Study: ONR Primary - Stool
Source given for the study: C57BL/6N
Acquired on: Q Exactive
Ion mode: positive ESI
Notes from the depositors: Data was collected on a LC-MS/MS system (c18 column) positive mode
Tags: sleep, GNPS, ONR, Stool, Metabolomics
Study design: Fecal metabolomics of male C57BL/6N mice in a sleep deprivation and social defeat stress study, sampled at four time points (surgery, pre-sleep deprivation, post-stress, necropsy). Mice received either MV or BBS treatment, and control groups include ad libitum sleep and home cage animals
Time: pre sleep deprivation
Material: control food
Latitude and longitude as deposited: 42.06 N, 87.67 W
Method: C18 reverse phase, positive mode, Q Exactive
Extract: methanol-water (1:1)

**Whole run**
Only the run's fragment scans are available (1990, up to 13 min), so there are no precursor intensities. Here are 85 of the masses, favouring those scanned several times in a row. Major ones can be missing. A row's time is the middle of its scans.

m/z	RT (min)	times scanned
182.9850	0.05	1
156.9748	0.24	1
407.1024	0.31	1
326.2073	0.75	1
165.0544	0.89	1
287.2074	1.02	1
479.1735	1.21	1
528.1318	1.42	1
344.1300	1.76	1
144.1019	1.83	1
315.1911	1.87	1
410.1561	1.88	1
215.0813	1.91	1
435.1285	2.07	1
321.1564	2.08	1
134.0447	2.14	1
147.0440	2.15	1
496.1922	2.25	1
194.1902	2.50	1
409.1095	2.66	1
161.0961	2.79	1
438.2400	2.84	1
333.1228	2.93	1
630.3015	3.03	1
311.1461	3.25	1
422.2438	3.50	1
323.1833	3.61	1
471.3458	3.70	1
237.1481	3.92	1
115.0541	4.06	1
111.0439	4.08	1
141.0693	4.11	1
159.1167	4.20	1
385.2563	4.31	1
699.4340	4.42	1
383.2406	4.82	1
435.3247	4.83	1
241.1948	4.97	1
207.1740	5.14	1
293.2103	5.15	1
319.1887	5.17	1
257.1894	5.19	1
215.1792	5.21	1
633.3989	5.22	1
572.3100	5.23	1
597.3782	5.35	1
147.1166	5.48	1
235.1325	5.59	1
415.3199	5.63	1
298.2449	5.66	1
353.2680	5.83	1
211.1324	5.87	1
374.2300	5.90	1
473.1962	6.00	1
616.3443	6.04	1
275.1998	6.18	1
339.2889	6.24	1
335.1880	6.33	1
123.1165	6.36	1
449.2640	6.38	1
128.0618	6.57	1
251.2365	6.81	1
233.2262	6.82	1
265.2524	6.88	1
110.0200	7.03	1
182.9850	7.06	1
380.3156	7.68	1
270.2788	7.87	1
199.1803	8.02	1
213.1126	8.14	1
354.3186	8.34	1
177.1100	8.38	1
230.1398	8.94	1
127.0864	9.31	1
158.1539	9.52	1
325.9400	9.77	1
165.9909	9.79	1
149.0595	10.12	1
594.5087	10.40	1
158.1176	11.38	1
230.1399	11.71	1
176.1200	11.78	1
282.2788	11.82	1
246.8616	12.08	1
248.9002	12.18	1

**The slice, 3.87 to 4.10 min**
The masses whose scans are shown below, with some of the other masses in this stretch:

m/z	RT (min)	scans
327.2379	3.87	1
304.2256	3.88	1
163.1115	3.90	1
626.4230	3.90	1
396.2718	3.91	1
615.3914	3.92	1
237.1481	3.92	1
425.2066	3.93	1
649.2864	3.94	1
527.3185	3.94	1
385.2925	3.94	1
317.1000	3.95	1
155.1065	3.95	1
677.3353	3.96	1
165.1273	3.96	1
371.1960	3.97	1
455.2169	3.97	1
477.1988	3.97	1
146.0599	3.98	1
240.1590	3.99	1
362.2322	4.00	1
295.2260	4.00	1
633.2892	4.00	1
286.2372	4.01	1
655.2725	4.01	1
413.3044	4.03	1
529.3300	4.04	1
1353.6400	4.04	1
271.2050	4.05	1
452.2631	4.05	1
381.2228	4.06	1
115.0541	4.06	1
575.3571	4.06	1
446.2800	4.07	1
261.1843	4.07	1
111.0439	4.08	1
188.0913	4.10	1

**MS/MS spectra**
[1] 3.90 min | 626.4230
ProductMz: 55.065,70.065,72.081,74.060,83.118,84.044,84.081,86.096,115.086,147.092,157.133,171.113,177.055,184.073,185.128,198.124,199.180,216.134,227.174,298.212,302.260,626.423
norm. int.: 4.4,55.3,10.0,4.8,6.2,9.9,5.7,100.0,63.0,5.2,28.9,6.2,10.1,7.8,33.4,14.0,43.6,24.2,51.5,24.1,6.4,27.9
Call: Ion formula C30H56N7O7+; adduct and structure open. Confidence 0.99. Class: Carboxylic acids and derivatives.
Peak assignments: 70.065: C4H8N+ | 72.081: C4H10N+ | 74.060: C3H8NO+ | 84.044: C4H6NO+ | 84.081: C5H10N+ | 86.096: C5H12N+ | 115.086: C5H11N2O+ | 147.092: C9H11N2+ | 157.133: C8H17N2O+ | 171.113: C8H15N2O2+ | 177.055: C10H9O3+ | 185.128: C9H17N2O2+ | 198.124: C9H16N3O2+ | 199.180: C11H23N2O+ | 216.134: C9H18N3O3+ | 227.174: C12H23N2O2+ | 298.212: C15H28N3O3+ | 626.423: precursor

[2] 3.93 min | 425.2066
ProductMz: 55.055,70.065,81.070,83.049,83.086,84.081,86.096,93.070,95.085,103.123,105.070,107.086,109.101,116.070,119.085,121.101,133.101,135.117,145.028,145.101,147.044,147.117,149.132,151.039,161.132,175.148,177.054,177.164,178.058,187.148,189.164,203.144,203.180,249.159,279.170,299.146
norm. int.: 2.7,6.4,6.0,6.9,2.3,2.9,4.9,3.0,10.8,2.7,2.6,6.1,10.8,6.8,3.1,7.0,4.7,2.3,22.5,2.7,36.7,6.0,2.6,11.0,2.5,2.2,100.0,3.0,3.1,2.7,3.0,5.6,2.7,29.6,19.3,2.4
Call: Ion C24H29N2O5+, likely [M+H]+ of C24H28N2O5; structure open. Confidence 0.99. Class: Cinnamic acids and derivatives.
Peak assignments: 70.065: C4H8N+ | 81.070: C6H9+ | 83.049: C5H7O+ | 86.096: C5H12N+ | 95.085: C7H11+ | 107.086: C8H11+ | 109.101: C8H13+ | 116.070: C5H10NO2+ | 121.101: C9H13+ | 133.101: C10H13+ | 145.028: C9H5O2+ | 147.044: C9H7O2+ | 147.117: C11H15+ | 151.039: C8H7O3+ | 177.054: C10H9O3+ | 249.159: C14H21N2O2+ | 279.170: C15H23N2O3+
Possible structures for C24H28N2O5 [M+H]+ (probability): 0.12 COc1cc(C=CC(=O)NCCCCCNC(=O)C=Cc2ccc(O)cc2)ccc1O (in silico) | 0.04 COc1cc(C=CC(=O)N(CCCCCN)C(=O)C=Cc2ccc(O)cc2)ccc1O (in silico) | 0.84 not listed

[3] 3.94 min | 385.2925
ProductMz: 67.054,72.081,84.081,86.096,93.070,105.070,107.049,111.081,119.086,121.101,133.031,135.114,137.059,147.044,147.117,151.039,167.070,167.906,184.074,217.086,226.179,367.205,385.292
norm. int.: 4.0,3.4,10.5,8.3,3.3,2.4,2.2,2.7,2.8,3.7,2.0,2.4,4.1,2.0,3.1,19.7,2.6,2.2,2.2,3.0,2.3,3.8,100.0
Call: By mass alone: 147.117 C11H15+, 121.101 C9H13+, 119.086 C9H11+, 111.081 C7H11O+, 107.049 C7H7O+, 105.070 C8H9+, 93.070 C7H9+, 86.096 C5H12N+, 84.081 C5H10N+, 72.081 C4H10N+, 67.054 C5H7+. Possible markers: 84.081 (lysine or pipecolate immonium).

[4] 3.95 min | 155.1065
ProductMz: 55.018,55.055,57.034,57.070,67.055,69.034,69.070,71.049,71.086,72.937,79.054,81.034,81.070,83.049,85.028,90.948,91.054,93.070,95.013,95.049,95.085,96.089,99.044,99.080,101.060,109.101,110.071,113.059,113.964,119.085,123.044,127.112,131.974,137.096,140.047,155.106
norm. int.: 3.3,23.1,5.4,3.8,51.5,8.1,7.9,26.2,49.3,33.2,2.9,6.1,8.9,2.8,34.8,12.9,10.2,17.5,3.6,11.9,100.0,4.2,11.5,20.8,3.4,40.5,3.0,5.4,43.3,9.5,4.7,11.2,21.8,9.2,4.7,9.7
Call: Ion formula C9H15O2+; adduct and structure open. Confidence 1.00.
Peak assignments: 55.055: C4H7+ | 57.034: C3H5O+ loss of C6H10O | 67.055: C5H7+ loss of C4H8O2 | 69.034: C4H5O+ loss of C5H10O | 69.070: C5H9+ loss of C4H6O2 | 71.049: C4H7O+ loss of C5H8O | 71.086: C5H11+ loss of C4H4O2 | 81.034: C5H5O+ loss of C4H10O | 81.070: C6H9+ loss of C3H6O2 | 85.028: C4H5O2+ loss of C5H10 | 91.054: C7H7+ | 93.070: C7H9+ loss of C2H6O2 | 95.049: C6H7O+ loss of C3H8O | 95.085: C7H11+ loss of C2H4O2 | 99.044: C5H7O2+ loss of C4H8 | 99.080: C6H11O+ loss of C3H4O | 109.101: C8H13+ loss of CH2O2 | 113.059: C6H9O2+ loss of C3H6 | 119.085: C9H11+ loss of 2 H2O | 127.112: C8H15O+ loss of CO | 137.096: C9H13O+ loss of H2O | 155.106: precursor
Possible structures (probability): 0.10 5-pentyl-3H-furan-2-one, CCCCCC1=CCC(=O)O1 as [M+H]+ | 0.06 4-oxononanoic acid, CCCCCC(=O)CCC(=O)O as [M+H-H2O]+ | 0.84 not listed

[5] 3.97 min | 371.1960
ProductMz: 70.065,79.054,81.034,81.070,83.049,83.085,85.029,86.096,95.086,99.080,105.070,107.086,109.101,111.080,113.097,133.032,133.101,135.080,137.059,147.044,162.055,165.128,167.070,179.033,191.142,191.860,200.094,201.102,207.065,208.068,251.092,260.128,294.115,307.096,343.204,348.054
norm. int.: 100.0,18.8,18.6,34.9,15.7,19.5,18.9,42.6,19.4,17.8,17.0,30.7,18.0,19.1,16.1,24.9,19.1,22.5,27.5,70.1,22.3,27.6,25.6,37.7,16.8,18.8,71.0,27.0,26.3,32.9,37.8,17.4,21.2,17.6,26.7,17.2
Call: Tentative composition C21H27N2O4+. Confidence 0.73.
Peak assignments: 70.065: C4H8N+ | 79.054: C6H7+ | 81.034: C5H5O+ | 81.070: C6H9+ | 83.049: C5H7O+ | 83.085: C6H11+ | 85.029: C4H5O2+ | 86.096: C5H12N+ | 95.086: C7H11+ | 99.080: C6H11O+ | 105.070: C8H9+ | 107.086: C8H11+ | 109.101: C8H13+ | 111.080: C7H11O+ | 113.097: C7H13O+ | 133.101: C10H13+ | 135.080: C9H11O+ | 137.059: C8H9O2+ | 147.044: C9H7O2+ | 162.055: C9H8NO2+ | 165.128: C11H17O+ | 167.070: C9H11O3+ | 179.033: C9H7O4+ | 191.142: C13H19O+ | 200.094: C12H12N2O+• | 201.102: C12H13N2O+ | 207.065: C11H11O4+ | 260.128: C15H18NO3+

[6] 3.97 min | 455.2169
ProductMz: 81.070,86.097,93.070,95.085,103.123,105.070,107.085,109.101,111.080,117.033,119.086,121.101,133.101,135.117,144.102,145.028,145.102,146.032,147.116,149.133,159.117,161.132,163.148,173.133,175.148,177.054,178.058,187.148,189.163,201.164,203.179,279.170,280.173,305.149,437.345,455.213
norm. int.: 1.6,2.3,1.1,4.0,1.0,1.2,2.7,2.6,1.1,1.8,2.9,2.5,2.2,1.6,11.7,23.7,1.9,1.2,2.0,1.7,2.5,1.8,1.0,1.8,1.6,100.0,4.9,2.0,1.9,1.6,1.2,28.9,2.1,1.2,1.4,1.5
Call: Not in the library, but it fragments like Diferuloyl putrescine (COc1cc(C=CC(=O)NCCCCNC(=O)C=Cc2ccc(O)c(OC)c2)ccc1O) offset by +14.0157 = +CH2. Formula C25H30N2O6, [M+H]+. Treat the relationship as a lead only.
Peak assignments: 117.033: C8H5O+ | 145.028: C9H5O2+ | 177.054: C10H9O3+ | 279.170: C15H23N2O3+ | 305.149: C16H21N2O4+ | 455.213: precursor

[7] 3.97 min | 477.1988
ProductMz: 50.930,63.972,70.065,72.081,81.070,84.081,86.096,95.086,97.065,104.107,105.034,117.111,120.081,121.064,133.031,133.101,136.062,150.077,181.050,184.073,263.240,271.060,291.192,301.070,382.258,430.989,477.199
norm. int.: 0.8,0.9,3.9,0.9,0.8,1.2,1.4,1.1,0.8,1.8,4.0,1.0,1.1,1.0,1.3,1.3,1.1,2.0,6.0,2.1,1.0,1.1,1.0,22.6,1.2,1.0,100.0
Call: Comes out with scan 6, and together they fit one molecule, C25H30N2O6, as [M+H]+ there and [M+Na]+ here. So this ion is probably C25H30N2NaO6+.
Peak assignments: 70.065: C4H8N+ | 72.081: C4H10N+ | 84.081: C5H10N+ | 86.096: C5H12N+ | 95.086: C7H11+ | 104.107: C5H14NO+ | 105.034: C7H5O+ | 120.081: C8H10N+ | 121.064: C8H9O+ | 133.101: C10H13+ | 181.050: C9H9O4+ | 271.060: C15H11O5+ | 301.070: C16H13O6+ | 477.199: precursor

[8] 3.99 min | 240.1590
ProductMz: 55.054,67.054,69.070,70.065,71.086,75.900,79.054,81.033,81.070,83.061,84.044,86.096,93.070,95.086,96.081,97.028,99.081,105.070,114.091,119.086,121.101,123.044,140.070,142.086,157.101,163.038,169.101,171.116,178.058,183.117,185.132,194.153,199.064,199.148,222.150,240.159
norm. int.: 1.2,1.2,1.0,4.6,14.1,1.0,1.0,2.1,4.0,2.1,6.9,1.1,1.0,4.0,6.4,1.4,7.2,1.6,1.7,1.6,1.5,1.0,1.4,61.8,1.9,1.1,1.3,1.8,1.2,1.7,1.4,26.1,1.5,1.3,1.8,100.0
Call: Ion formula C13H22NO3+; adduct and structure open. Confidence 1.00. Class: Carboxylic acids and derivatives.
Peak assignments: 70.065: C4H8N+ | 71.086: C5H11+ | 81.070: C6H9+ | 84.044: C4H6NO+ | 95.086: C7H11+ | 96.081: C6H10N+ | 99.081: C6H11O+ | 142.086: C7H12NO2+ loss of C6H10O | 194.153: C12H20NO+ loss of CH2O2 | 240.159: precursor

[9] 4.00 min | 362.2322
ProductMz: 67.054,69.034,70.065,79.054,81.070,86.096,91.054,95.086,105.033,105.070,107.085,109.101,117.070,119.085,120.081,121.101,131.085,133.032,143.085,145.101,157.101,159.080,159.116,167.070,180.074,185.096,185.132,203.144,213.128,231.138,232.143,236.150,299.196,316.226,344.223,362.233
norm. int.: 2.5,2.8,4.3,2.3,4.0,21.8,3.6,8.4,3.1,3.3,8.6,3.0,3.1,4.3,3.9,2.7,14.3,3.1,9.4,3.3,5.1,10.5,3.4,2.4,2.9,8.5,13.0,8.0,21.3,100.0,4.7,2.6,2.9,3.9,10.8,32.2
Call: Ion C21H32NO4+, likely [M+H]+ of C21H31NO4; structure open. Confidence 0.77.
Peak assignments: 70.065: C4H8N+ | 86.096: C5H12N+ | 95.086: C7H11+ | 107.085: C8H11+ | 119.085: C9H11+ | 131.085: C10H11+ | 143.085: C11H11+ | 157.101: C12H13+ | 159.080: C11H11O+ | 185.096: C13H13O+ | 185.132: C14H17+ | 213.128: C15H17O+ | 231.138: C15H19O2+ | 344.223: C21H30NO3+ loss of H2O | 362.233: precursor

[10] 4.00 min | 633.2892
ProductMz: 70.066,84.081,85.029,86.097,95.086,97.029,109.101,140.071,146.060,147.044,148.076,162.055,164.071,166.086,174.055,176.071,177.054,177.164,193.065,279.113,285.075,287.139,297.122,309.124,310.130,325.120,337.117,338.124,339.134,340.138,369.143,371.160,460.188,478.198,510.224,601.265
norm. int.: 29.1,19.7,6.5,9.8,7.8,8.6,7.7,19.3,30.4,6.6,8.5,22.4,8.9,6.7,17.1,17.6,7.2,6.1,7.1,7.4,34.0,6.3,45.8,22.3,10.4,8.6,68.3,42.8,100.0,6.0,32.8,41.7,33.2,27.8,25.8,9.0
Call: [M+H]+ of C34H40N4O8, probably C=CC1=C(C)C(Cc2[nH]c(C3c4[nH]c(CC5NC(=O)C(C)=C5CCO)c(C)c4C(=O)C3C(=O)OC)c(CCC(=O)O)c2C)NC1=O. Confidence 0.70.
Peak assignments: 70.066: C4H8N+ | 84.081: C5H10N+ | 85.029: C4H5O2+ | 86.097: C5H12N+ | 95.086: C7H11+ | 97.029: C5H5O2+ | 109.101: C8H13+ | 140.071: C7H10NO2+ (piece *C1NC(=O)C(C)=C1CCO) | 146.060: C9H8NO+ | 147.044: C9H7O2+ | 148.076: C9H10NO+ | 162.055: C9H8NO2+ | 164.071: C9H10NO2+ | 166.086: C9H12NO2+ | 174.055: C10H8NO2+ | 176.071: C10H10NO2+ | 177.054: C10H9O3+ | 177.164: C13H21+ | 193.065: C14H9O+ | 279.113: C17H15N2O2+ | 285.075: C16H13O5+ | 287.139: C16H19N2O3+ (piece *c1[nH]c(CC2NC(=O)C(C=C)=C2C)c(C)c1CCC(=O)O) | 297.122: C17H17N2O3+ | 309.124: C18H17N2O3+ | 337.117: C19H17N2O4+ | 338.124: C16H20NO7+ | 339.134: C19H19N2O4+ | 369.143: C20H21N2O5+ | 371.160: C20H23N2O5+ | 478.198: C26H28N3O6+ | 510.224: C27H32N3O7+ | 601.265: C33H37N4O7+ loss of CH4O
Possible structures for C34H40N4O8 [M+H]+ (probability): 0.70 C=CC1=C(C)C(Cc2[nH]c(C3c4[nH]c(CC5NC(=O)C(C)=C5CCO)c(C)c4C(=O)C3C(=O)OC)c(CCC(=O)O)c2C)NC1=O | 0.30 not listed

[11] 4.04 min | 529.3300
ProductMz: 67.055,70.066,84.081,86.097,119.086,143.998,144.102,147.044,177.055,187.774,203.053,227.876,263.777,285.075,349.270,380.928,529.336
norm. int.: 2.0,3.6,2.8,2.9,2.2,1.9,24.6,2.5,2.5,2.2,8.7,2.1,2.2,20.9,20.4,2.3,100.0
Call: By mass alone: 144.102 C7H14NO2+, 119.086 C9H11+, 86.097 C5H12N+, 84.081 C5H10N+, 70.066 C4H8N+.

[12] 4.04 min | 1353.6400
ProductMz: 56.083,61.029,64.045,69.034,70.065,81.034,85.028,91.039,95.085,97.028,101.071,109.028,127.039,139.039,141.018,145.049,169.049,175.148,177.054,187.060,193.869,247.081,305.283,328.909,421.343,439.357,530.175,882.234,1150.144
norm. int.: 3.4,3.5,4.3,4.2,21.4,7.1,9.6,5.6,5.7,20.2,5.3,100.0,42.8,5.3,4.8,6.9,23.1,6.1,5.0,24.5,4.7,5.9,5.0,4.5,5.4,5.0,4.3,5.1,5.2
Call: By mass alone: 139.039 C7H7O3+, 127.039 C6H7O3+, 109.028 C6H5O2+, 101.071 C4H9N2O+, 97.028 C5H5O2+, 95.085 C7H11+, 91.039 C3H7O3+, 85.028 C4H5O2+, 81.034 C5H5O+, 70.065 C4H8N+. Possible markers: 70.065 (proline immonium).

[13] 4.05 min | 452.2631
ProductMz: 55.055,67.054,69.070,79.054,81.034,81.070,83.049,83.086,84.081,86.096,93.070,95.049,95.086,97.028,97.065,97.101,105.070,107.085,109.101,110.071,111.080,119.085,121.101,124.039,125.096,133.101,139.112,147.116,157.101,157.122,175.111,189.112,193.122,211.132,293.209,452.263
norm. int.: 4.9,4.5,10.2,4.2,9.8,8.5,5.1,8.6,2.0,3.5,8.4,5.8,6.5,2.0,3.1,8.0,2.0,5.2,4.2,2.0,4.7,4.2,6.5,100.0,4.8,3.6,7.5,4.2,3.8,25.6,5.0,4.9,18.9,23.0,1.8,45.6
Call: Ranked ion formulas (unconfirmed): C24H38NO7+, score 0.80. Assuming C24H38NO7+: fragments: 211.132 C12H19O3+, 193.122 C12H17O2+, 189.112 C9H17O4+, 175.111 C12H15O+, 157.122 C9H17O2+, 147.116 C11H15+, 139.112 C9H15O+, 125.096 C8H13O+, 121.101 C9H13+, 119.085 C9H11+, 111.080 C7H11O+, 109.101 C8H13+, 107.085 C8H11+, 97.101 C7H13+, 95.086 C7H11+, 95.049 C6H7O+, 93.070 C7H9+, 83.086 C6H11+, 83.049 C5H7O+, 81.070 C6H9+, 81.034 C5H5O+, 79.054 C6H7+, 69.070 C5H9+, 67.054 C5H7+, 55.055 C4H7+.

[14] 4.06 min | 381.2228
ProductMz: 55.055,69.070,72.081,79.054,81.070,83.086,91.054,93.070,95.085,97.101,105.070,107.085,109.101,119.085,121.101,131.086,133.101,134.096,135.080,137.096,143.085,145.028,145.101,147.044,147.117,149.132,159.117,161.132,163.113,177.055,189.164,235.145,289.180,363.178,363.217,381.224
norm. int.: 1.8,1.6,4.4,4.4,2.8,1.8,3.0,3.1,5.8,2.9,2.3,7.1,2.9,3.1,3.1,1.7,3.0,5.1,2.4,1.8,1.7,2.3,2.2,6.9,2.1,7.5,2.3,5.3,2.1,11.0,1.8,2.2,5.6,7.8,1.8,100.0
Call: By mass alone: 161.132 C12H17+, 159.117 C12H15+, 149.132 C11H17+, 147.117 C11H15+, 145.101 C11H13+, 143.085 C11H11+, 137.096 C9H13O+, 134.096 C9H12N+, 133.101 C10H13+, 131.086 C10H11+, 121.101 C9H13+, 119.085 C9H11+, 109.101 C8H13+, 107.085 C8H11+, 105.070 C8H9+, 97.101 C7H13+, 95.085 C7H11+, 93.070 C7H9+, 91.054 C7H7+, 83.086 C6H11+, 81.070 C6H9+, 79.054 C6H7+, 72.081 C4H10N+, 69.070 C5H9+, 55.055 C4H7+. Possible markers: 91.054 (benzyl or tropylium).

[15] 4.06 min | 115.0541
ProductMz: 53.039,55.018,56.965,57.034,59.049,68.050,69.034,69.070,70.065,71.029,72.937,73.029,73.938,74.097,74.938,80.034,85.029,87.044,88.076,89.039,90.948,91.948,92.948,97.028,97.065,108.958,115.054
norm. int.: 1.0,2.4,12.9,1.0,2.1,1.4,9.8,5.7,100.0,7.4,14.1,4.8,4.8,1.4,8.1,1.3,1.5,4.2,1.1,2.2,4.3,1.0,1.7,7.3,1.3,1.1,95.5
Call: Unassigned.

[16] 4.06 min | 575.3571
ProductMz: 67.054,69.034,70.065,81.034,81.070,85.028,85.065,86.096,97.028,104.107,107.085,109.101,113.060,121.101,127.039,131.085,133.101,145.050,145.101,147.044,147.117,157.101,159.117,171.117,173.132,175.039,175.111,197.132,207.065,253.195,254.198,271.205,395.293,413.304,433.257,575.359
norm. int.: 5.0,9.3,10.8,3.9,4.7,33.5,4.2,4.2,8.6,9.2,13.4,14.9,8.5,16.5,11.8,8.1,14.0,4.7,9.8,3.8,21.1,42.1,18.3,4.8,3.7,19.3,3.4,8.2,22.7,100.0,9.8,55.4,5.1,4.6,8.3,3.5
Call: By mass alone: 159.117 C12H15+, 157.101 C12H13+, 147.117 C11H15+, 145.101 C11H13+, 133.101 C10H13+, 131.085 C10H11+, 127.039 C6H7O3+, 121.101 C9H13+, 113.060 C6H9O2+, 109.101 C8H13+, 107.085 C8H11+, 104.107 C5H14NO+, 97.028 C5H5O2+, 85.028 C4H5O2+, 70.065 C4H8N+, 69.034 C4H5O+.

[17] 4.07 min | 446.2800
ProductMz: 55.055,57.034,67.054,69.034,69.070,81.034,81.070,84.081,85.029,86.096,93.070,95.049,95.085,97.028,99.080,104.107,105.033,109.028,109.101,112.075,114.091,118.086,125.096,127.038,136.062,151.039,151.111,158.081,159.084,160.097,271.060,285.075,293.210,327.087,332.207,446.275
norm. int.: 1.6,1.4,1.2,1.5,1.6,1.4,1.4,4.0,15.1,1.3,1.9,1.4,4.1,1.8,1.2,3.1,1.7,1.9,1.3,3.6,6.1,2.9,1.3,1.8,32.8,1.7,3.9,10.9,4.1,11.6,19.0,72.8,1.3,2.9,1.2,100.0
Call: By mass alone: 160.097 C7H14NO3+, 158.081 C7H12NO3+, 136.062 C5H6N5+, 114.091 C6H12NO+, 95.085 C7H11+, 85.029 C4H5O2+, 84.081 C5H10N+. Possible markers: 136.062 (protonated adenine).

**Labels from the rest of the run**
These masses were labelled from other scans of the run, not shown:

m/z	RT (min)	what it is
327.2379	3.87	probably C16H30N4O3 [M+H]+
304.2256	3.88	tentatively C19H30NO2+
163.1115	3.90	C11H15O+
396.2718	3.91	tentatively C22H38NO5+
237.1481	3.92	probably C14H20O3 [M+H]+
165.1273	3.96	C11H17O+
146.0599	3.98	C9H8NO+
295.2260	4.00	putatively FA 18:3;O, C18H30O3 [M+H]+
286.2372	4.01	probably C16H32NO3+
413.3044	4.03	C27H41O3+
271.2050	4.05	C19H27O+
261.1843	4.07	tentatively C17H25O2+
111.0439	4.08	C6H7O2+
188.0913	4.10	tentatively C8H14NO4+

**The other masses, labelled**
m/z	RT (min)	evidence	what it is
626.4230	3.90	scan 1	C30H56N7O7+
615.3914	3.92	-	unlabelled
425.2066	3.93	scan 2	probably C24H28N2O5 [M+H]+
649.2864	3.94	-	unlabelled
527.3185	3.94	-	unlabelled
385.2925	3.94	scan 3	unlabelled
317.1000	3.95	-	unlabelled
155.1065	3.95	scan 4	C9H15O2+
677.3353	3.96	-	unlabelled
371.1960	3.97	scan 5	tentatively C21H27N2O4+
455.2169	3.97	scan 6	probably C25H30N2O6 [M+H]+
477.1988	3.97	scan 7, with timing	probably [M+Na]+ of the molecule that gives 455.2169 (C25H30N2O6)
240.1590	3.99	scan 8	C13H22NO3+
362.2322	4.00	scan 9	probably C21H31NO4 [M+H]+
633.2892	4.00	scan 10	likely C=CC1=C(C)C(Cc2[nH]c(C3c4[nH]c(CC5NC(=O)C(C)=C5CCO)c(C)c4C(=O)C3C(=O)OC)c(CCC(=O)O)c2C)NC1=O, C34H40N4O8 [M+H]+
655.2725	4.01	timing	probably [M+Na]+ of the molecule that gives 633.2892 (C34H40N4O8)
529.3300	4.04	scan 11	unlabelled
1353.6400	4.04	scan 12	unlabelled
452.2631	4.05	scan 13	unlabelled
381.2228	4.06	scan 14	unlabelled
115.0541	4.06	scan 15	unlabelled
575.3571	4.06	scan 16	unlabelled
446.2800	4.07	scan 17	unlabelled

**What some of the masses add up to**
- At 3.97 min, 2 masses probably come from one molecule, C25H30N2O6: 455.2169 [M+H]+ and 477.1988 [M+Na]+.
- At 4.00 min, 2 masses probably come from one molecule, likely C=CC1=C(C)C(Cc2[nH]c(C3c4[nH]c(CC5NC(=O)C(C)=C5CCO)c(C)c4C(=O)C3C(=O)OC)c(CCC(=O)O)c2C)NC1=O (C34H40N4O8): 633.2892 [M+H]+ and 655.2725 [M+Na]+.